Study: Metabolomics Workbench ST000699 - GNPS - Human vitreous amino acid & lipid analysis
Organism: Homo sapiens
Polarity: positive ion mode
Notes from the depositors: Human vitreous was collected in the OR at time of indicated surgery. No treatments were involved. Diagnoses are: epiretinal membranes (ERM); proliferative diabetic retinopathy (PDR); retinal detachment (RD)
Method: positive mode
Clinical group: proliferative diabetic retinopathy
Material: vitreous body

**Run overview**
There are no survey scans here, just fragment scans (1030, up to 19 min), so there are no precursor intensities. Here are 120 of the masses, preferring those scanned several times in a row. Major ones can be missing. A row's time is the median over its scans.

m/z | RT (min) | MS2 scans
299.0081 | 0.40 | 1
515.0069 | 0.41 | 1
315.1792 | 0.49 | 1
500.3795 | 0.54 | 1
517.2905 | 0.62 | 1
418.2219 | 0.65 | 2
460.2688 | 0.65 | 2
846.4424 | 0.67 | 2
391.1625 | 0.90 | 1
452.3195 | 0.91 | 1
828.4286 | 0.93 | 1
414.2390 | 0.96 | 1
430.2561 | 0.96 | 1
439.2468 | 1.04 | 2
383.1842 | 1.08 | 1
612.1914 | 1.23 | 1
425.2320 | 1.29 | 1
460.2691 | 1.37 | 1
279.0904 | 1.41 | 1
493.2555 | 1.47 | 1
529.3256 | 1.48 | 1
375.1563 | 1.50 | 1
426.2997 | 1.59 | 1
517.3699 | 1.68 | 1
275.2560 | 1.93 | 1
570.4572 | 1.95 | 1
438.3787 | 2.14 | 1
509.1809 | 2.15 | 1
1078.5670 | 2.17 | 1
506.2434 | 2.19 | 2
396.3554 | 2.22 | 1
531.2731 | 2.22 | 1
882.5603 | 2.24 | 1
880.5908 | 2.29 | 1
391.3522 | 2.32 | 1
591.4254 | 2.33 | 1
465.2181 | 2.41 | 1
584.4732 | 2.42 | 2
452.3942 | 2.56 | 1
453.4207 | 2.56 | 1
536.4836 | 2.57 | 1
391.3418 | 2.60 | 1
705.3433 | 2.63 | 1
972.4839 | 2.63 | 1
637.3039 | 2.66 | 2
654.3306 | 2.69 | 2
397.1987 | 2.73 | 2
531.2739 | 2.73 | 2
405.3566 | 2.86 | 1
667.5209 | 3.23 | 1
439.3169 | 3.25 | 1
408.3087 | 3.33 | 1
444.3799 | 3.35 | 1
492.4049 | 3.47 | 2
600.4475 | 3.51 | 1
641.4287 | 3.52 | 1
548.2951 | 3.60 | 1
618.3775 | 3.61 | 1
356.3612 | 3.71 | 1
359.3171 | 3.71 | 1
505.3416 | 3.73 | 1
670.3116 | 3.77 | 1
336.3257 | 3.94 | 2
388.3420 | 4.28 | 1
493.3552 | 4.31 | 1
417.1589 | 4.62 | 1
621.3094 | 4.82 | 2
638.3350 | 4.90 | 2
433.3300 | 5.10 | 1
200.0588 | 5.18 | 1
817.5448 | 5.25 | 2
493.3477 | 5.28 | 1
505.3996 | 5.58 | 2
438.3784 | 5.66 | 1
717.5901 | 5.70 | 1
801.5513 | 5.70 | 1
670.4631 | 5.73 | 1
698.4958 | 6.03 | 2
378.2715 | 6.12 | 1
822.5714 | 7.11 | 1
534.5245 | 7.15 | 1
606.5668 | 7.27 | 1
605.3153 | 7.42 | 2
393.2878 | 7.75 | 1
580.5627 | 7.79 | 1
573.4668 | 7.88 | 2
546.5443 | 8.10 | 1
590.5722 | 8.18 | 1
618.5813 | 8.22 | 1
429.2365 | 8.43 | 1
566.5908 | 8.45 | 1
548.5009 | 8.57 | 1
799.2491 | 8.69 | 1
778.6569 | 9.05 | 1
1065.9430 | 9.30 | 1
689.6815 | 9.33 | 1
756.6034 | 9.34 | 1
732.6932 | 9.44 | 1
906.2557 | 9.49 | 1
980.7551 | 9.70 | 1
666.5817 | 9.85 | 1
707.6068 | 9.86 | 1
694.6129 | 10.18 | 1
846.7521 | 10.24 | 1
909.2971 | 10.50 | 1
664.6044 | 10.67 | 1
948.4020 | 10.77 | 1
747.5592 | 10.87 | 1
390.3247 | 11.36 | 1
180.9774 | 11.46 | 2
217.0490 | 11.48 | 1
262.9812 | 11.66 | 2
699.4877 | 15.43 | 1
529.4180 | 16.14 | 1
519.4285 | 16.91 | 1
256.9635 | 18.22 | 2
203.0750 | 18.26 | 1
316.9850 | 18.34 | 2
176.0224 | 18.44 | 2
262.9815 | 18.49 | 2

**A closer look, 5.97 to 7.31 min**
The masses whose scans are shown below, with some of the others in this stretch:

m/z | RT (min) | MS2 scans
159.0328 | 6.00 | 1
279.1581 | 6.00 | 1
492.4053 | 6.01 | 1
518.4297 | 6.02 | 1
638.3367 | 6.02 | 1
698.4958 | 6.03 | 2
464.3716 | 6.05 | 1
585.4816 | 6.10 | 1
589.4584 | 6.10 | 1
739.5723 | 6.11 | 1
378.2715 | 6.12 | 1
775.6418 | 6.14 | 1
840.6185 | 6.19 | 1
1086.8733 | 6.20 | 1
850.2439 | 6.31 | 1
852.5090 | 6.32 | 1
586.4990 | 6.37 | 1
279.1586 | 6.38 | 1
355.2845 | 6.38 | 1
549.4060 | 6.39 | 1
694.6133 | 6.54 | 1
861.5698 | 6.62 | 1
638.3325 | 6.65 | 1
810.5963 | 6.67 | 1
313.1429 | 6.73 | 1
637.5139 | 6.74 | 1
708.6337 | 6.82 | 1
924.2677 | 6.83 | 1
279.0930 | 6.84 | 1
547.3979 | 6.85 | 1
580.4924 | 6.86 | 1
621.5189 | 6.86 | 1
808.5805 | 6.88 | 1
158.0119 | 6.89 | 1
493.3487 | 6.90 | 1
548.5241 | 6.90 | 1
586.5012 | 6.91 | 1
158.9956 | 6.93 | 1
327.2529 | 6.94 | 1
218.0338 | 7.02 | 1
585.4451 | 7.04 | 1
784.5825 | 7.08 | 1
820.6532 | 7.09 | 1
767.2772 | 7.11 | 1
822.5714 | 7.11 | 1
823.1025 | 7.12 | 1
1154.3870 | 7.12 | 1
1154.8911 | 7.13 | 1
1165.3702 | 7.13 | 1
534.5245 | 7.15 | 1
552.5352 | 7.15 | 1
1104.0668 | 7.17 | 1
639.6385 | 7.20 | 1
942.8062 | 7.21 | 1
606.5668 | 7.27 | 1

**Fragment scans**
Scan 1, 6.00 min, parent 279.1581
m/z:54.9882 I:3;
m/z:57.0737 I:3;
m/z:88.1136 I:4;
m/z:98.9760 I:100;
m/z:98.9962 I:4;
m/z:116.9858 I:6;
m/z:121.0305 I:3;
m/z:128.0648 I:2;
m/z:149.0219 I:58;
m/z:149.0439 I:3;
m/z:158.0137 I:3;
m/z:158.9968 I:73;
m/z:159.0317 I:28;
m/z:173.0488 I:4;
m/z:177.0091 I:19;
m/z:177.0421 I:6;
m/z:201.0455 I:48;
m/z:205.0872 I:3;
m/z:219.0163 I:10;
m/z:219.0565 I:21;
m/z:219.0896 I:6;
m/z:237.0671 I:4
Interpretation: Reads as calcium adduct ion (CaC10H27N2O4+). (p = 0.73)

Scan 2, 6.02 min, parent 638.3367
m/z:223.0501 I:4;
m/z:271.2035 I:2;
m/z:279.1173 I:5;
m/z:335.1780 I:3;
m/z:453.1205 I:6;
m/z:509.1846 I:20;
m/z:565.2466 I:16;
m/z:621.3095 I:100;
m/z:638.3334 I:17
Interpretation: Best ion formula, uncertain: C33H54NO7P2+. (p = 0.59).
Ranked candidates for C33H50O7P2 [M+NH4]+: CC(C)(C)c1ccc(OP2OCC3(CO2)COP(=O)(Oc2ccc(C(C)(C)C)cc2C(C)(C)C)OC3)c(C(C)(C)C)c1 (22%); none of these (78%)
Fragment ions: 638.3334 = C33H54NO7P2+ (precursor); 621.3095 = C33H51O7P2+; 565.2466 = C29H43O7P2+; 509.1846 = C25H35O7P2+; 453.1205 = C21H27O7P2+; 279.1173 = C22H15+

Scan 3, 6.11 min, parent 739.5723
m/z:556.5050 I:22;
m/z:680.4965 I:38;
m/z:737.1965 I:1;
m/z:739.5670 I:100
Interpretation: Ion C40H81N2NaO6P+, likely [M+Na]+ of C40H81N2O6P; structure open. (p = 0.89).
Fragment ions: 739.5670 = C40H81N2NaO6P+ (precursor); 680.4965 = C37H72NNaO6P+

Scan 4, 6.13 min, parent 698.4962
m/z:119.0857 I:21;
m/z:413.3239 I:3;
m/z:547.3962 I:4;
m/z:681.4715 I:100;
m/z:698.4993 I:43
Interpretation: Best ion formula, uncertain: C42H68NO7+. (p = 0.58).
Ranked candidates for C42H64O7 [M+NH4]+: CCCCCCCCCCCCCCCCCC(=O)OCC(O)C1OC(c2ccc(C)c(C)c2)OC2COC(c3ccc(C)c(C)c3)OC21 (14%); none of these (86%)
Fragment ions: 698.4993 = C42H68NO7+ (precursor); 681.4715 = C42H65O7+; 119.0857 = C9H11+

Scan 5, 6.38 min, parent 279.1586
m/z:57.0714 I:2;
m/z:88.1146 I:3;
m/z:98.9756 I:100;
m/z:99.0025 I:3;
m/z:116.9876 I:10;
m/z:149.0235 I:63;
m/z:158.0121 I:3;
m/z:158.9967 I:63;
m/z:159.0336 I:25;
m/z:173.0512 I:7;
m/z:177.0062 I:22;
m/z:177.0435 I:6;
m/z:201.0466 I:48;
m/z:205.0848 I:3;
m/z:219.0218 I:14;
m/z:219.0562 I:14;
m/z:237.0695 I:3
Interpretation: Reads as calcium adduct ion (CaC10H27N2O4+). (p = 0.73)

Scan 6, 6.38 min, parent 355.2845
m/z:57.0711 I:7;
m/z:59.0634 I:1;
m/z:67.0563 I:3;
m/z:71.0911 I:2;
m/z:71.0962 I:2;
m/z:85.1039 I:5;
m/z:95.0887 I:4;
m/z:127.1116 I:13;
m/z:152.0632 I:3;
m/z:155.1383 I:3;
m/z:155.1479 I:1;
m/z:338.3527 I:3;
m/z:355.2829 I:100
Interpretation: Best ion formula, uncertain: C21H39O4+.

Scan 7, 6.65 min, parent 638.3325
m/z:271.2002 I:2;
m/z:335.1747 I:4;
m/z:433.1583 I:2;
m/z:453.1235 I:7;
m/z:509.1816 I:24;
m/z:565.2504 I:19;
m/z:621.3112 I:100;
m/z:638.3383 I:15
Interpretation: Best ion formula, uncertain: C33H54NO7P2+. (p = 0.59).
Ranked candidates for C33H50O7P2 [M+NH4]+: CC(C)(C)c1ccc(OP2OCC3(CO2)COP(=O)(Oc2ccc(C(C)(C)C)cc2C(C)(C)C)OC3)c(C(C)(C)C)c1 (22%); none of these (78%)
Fragment ions: 638.3383 = C33H54NO7P2+ (precursor); 621.3112 = C33H51O7P2+; 565.2504 = C29H43O7P2+; 453.1235 = C21H27O7P2+; 335.1747 = C12H33O6P2+

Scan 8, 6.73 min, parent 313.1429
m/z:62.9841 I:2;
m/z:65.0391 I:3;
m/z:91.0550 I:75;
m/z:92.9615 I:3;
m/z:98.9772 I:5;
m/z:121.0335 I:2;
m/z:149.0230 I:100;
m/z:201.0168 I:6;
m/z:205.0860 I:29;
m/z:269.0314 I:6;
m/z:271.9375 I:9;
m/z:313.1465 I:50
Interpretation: Likely Benzyl butyl phthalate, CCCCOC(=O)c1ccccc1C(=O)OCc1ccccc1 or a close isomer (C19H20O4, [M+H]+). (p = 0.81).
Ranked candidates for C19H20O4 [M+H]+: Benzyl butyl phthalate, CCCCOC(=O)c1ccccc1C(=O)OCc1ccccc1 (45%); none of these (55%)
Fragment ions: 313.1465 = C19H21O4+ (precursor); 205.0860 = C12H13O3+; 149.0230 = C8H5O3+; 91.0550 = C7H7+

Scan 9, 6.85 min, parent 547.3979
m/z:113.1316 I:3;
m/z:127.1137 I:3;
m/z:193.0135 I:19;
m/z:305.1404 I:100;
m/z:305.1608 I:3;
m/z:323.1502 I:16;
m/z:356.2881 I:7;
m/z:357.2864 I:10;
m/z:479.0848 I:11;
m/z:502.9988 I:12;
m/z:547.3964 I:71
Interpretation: Ion C33H55O6+, likely [M+H]+ of C33H54O6; structure open. (p = 0.97). Likely class: Benzene and substituted derivatives.
Ranked candidates for C33H54O6 [M+H]+: trioctyl benzene-1,2,4-tricarboxylate, CCCCCCCCOC(=O)c1ccc(C(=O)OCCCCCCCC)c(C(=O)OCCCCCCCC)c1 (18%); Tris(2-ethylhexyl)trimellitate, CCCCC(CC)COC(=O)c1ccc(C(=O)OCC(CC)CCCC)c(C(=O)OCC(CC)CCCC)c1 (12%); tris(6-methylheptyl) benzene-1,2,4-tricarboxylate, CC(C)CCCCCOC(=O)c1ccc(C(=O)OCCCCCC(C)C)c(C(=O)OCCCCCC(C)C)c1 (8%); trioctan-2-yl benzene-1,2,4-tricarboxylate, CCCCCCC(C)OC(=O)c1ccc(C(=O)OC(C)CCCCCC)c(C(=O)OC(C)CCCCCC)c1 (4%); none of these (58%)
Fragment ions: 547.3964 = C33H55O6+ (precursor); 323.1502 = C17H23O6+; 305.1404 = C17H21O5+; 193.0135 = C9H5O5+

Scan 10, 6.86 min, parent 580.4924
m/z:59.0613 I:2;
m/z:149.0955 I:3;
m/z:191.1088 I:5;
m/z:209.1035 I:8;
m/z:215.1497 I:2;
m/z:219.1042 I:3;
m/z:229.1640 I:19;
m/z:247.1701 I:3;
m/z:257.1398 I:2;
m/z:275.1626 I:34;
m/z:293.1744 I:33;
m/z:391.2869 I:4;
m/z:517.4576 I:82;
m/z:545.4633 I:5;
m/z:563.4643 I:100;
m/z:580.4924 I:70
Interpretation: Ion C35H66NO5+, likely [M+NH4]+ of C35H62O5; structure open. (p = 0.88).
Fragment ions: 580.4924 = C35H66NO5+ (precursor); 563.4643 = C35H63O5+; 293.1744 = C17H25O4+; 275.1626 = C17H23O3+

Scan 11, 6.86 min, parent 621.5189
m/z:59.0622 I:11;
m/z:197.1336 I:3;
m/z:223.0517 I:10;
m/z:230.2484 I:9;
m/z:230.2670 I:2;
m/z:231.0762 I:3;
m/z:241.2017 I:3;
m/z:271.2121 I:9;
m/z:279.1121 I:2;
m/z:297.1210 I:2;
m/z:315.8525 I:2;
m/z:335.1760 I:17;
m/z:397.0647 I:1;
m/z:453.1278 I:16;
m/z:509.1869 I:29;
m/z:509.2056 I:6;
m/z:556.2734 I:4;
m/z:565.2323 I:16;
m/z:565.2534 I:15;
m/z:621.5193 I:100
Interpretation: Ion formula C37H69N2O5+; adduct and structure open. Another ion of the same compound would help confirm this.

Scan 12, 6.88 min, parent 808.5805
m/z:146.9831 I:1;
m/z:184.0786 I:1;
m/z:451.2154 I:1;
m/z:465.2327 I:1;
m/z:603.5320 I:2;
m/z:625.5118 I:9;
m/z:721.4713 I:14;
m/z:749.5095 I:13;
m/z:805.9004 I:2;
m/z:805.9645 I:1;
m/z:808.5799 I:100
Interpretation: Best ion formula, uncertain: C44H84NNaO8P+. (p = 0.82). Likely class: Glycerophospholipids.
Fragment ions: 808.5799 = C44H84NNaO8P+ (precursor); 749.5095 = C41H75NaO8P+

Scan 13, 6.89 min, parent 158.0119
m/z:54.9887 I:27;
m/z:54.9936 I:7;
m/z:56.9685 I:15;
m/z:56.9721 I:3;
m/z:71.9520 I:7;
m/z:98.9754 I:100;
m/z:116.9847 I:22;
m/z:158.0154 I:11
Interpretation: Likely inorganic or metal-containing ion. (p = 0.80)

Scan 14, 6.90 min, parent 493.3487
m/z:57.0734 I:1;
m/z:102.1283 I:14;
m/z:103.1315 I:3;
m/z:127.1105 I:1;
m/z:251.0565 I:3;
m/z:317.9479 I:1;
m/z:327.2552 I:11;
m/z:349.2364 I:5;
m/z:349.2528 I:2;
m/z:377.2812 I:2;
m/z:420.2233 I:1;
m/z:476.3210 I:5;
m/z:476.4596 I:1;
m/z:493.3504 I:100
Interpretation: Ion formula C27H50NaO6+; adduct and structure open.

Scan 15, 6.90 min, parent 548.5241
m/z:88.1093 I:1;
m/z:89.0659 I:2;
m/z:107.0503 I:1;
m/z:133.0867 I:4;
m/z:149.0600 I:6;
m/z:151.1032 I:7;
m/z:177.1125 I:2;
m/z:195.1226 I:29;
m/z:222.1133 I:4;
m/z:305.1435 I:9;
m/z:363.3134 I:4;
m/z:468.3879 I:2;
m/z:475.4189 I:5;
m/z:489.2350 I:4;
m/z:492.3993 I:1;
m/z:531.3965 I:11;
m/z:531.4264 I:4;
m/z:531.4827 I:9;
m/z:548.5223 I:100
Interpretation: Best ion formula, uncertain: C32H70NO5+. This scan alone may not settle the call.

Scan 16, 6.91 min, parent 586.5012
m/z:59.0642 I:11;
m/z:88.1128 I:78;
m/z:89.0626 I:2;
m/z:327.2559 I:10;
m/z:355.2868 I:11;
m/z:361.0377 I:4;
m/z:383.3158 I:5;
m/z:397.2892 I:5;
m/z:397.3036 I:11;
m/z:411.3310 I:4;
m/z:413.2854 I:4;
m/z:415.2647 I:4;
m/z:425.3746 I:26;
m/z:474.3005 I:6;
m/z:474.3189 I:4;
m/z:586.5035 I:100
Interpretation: Ion formula C34H68NO6+; adduct and structure open. This scan alone may not settle the call. (p = 0.91).
Fragment ions: 586.5035 = C34H68NO6+ (precursor); 383.3158 = C23H43O4+; 355.2868 = C21H39O4+

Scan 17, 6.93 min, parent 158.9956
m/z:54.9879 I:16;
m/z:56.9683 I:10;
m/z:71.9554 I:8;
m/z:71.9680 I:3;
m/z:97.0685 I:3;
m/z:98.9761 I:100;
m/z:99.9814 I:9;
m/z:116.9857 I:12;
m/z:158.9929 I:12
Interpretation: Likely inorganic or metal-containing ion. (p = 0.80)

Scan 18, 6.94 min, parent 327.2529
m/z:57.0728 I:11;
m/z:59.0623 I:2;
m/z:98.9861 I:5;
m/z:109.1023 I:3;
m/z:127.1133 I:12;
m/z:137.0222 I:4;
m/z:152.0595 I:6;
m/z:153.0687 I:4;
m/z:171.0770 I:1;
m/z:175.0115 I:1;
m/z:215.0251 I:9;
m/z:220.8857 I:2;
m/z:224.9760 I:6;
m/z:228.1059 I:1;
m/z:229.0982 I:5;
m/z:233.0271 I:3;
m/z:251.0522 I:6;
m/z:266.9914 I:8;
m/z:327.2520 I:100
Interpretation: Best ion formula, uncertain: C19H35O4+. May be an in-source fragment.

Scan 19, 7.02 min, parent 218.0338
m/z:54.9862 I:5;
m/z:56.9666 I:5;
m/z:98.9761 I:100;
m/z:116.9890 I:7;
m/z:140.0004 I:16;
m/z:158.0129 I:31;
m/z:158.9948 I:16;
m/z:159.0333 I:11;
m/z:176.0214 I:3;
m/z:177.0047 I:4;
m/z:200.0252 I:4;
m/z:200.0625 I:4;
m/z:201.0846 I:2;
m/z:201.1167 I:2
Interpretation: Reads as calcium adduct ion (CaC6H12NO5+). (p = 0.62)

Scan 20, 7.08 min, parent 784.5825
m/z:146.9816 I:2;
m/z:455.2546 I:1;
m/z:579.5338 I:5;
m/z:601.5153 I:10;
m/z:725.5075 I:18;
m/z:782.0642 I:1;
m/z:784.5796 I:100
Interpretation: Best ion formula, uncertain: C42H84NNaO8P+. (p = 0.63). Likely class: Glycerophospholipids.
Fragment ions: 784.5796 = C42H84NNaO8P+ (precursor); 725.5075 = C39H75NaO8P+; 146.9816 = C2H5NaO4P+

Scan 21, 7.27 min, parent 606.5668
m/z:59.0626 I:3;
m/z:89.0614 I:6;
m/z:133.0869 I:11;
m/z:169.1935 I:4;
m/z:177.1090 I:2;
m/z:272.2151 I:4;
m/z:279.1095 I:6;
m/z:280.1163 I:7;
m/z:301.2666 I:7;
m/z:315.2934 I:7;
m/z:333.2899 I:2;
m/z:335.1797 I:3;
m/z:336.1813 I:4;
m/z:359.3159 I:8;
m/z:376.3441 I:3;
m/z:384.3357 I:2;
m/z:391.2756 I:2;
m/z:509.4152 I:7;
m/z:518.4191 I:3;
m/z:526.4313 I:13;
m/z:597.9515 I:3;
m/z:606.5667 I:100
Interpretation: Fragments with one fitting formula: 133.0869 C6H13O3+.

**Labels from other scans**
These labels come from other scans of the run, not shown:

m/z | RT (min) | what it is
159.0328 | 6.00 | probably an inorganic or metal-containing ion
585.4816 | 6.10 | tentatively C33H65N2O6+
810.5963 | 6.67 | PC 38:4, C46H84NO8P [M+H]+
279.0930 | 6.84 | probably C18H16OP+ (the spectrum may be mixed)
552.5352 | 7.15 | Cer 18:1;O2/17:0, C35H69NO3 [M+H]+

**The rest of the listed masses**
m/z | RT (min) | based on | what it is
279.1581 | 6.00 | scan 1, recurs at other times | probably a calcium adduct ion (perhaps background, or a peak's tail)
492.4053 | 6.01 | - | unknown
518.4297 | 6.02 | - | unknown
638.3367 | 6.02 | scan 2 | tentatively C33H54NO7P2+
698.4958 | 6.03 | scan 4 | tentatively C42H68NO7+
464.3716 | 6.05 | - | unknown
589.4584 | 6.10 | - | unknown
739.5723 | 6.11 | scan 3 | probably C40H81N2O6P [M+Na]+
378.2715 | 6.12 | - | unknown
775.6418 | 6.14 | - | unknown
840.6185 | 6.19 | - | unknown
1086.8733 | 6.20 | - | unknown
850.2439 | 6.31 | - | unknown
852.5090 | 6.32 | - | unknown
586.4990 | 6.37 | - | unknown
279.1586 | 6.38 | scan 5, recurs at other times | probably a calcium adduct ion (perhaps background, or a peak's tail)
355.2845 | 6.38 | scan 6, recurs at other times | tentatively C21H39O4+ (perhaps background, or a peak's tail)
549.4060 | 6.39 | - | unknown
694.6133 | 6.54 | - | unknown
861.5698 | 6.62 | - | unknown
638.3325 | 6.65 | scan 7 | tentatively C33H54NO7P2+
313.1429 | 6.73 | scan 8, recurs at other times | likely Benzyl butyl phthalate or an isomer, C19H20O4 [M+H]+, usually a lab contaminant (perhaps background, or a peak's tail)
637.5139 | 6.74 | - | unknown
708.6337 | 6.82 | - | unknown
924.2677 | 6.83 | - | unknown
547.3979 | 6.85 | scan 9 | probably C33H54O6 [M+H]+
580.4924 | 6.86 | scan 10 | probably C35H62O5 [M+NH4]+
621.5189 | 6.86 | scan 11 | probably C37H69N2O5+
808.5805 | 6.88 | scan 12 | tentatively C44H84NNaO8P+
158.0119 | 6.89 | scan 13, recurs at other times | probably an inorganic or metal-containing ion (perhaps background, or a peak's tail)
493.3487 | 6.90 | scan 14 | probably C27H50NaO6+
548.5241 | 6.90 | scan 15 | tentatively C32H70NO5+
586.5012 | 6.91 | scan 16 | probably C34H68NO6+
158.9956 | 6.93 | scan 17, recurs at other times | probably an inorganic or metal-containing ion (perhaps background, or a peak's tail)
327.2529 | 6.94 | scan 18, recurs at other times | tentatively C19H35O4+ (perhaps background, or a peak's tail)
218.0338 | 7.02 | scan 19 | probably a calcium adduct ion
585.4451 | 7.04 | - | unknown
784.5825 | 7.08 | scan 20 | tentatively C42H84NNaO8P+
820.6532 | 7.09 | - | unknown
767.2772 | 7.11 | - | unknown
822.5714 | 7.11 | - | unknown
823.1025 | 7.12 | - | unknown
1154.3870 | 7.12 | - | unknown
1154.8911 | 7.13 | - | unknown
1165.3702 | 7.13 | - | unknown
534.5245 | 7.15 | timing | probably [M+H-H2O]+ of the molecule that gives 552.5352 (Cer 18:1;O2/17:0)
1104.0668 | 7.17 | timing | probably [2M+H]+ of the molecule that gives 552.5352 (Cer 18:1;O2/17:0)
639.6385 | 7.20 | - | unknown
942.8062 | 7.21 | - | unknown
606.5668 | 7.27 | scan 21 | unknown

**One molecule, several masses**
- At 7.15 min, 3 masses probably come from one molecule, Cer 18:1;O2/17:0 (C35H69NO3): 552.5352 [M+H]+, 534.5245 [M+H-H2O]+ and 1104.0668 [2M+H]+.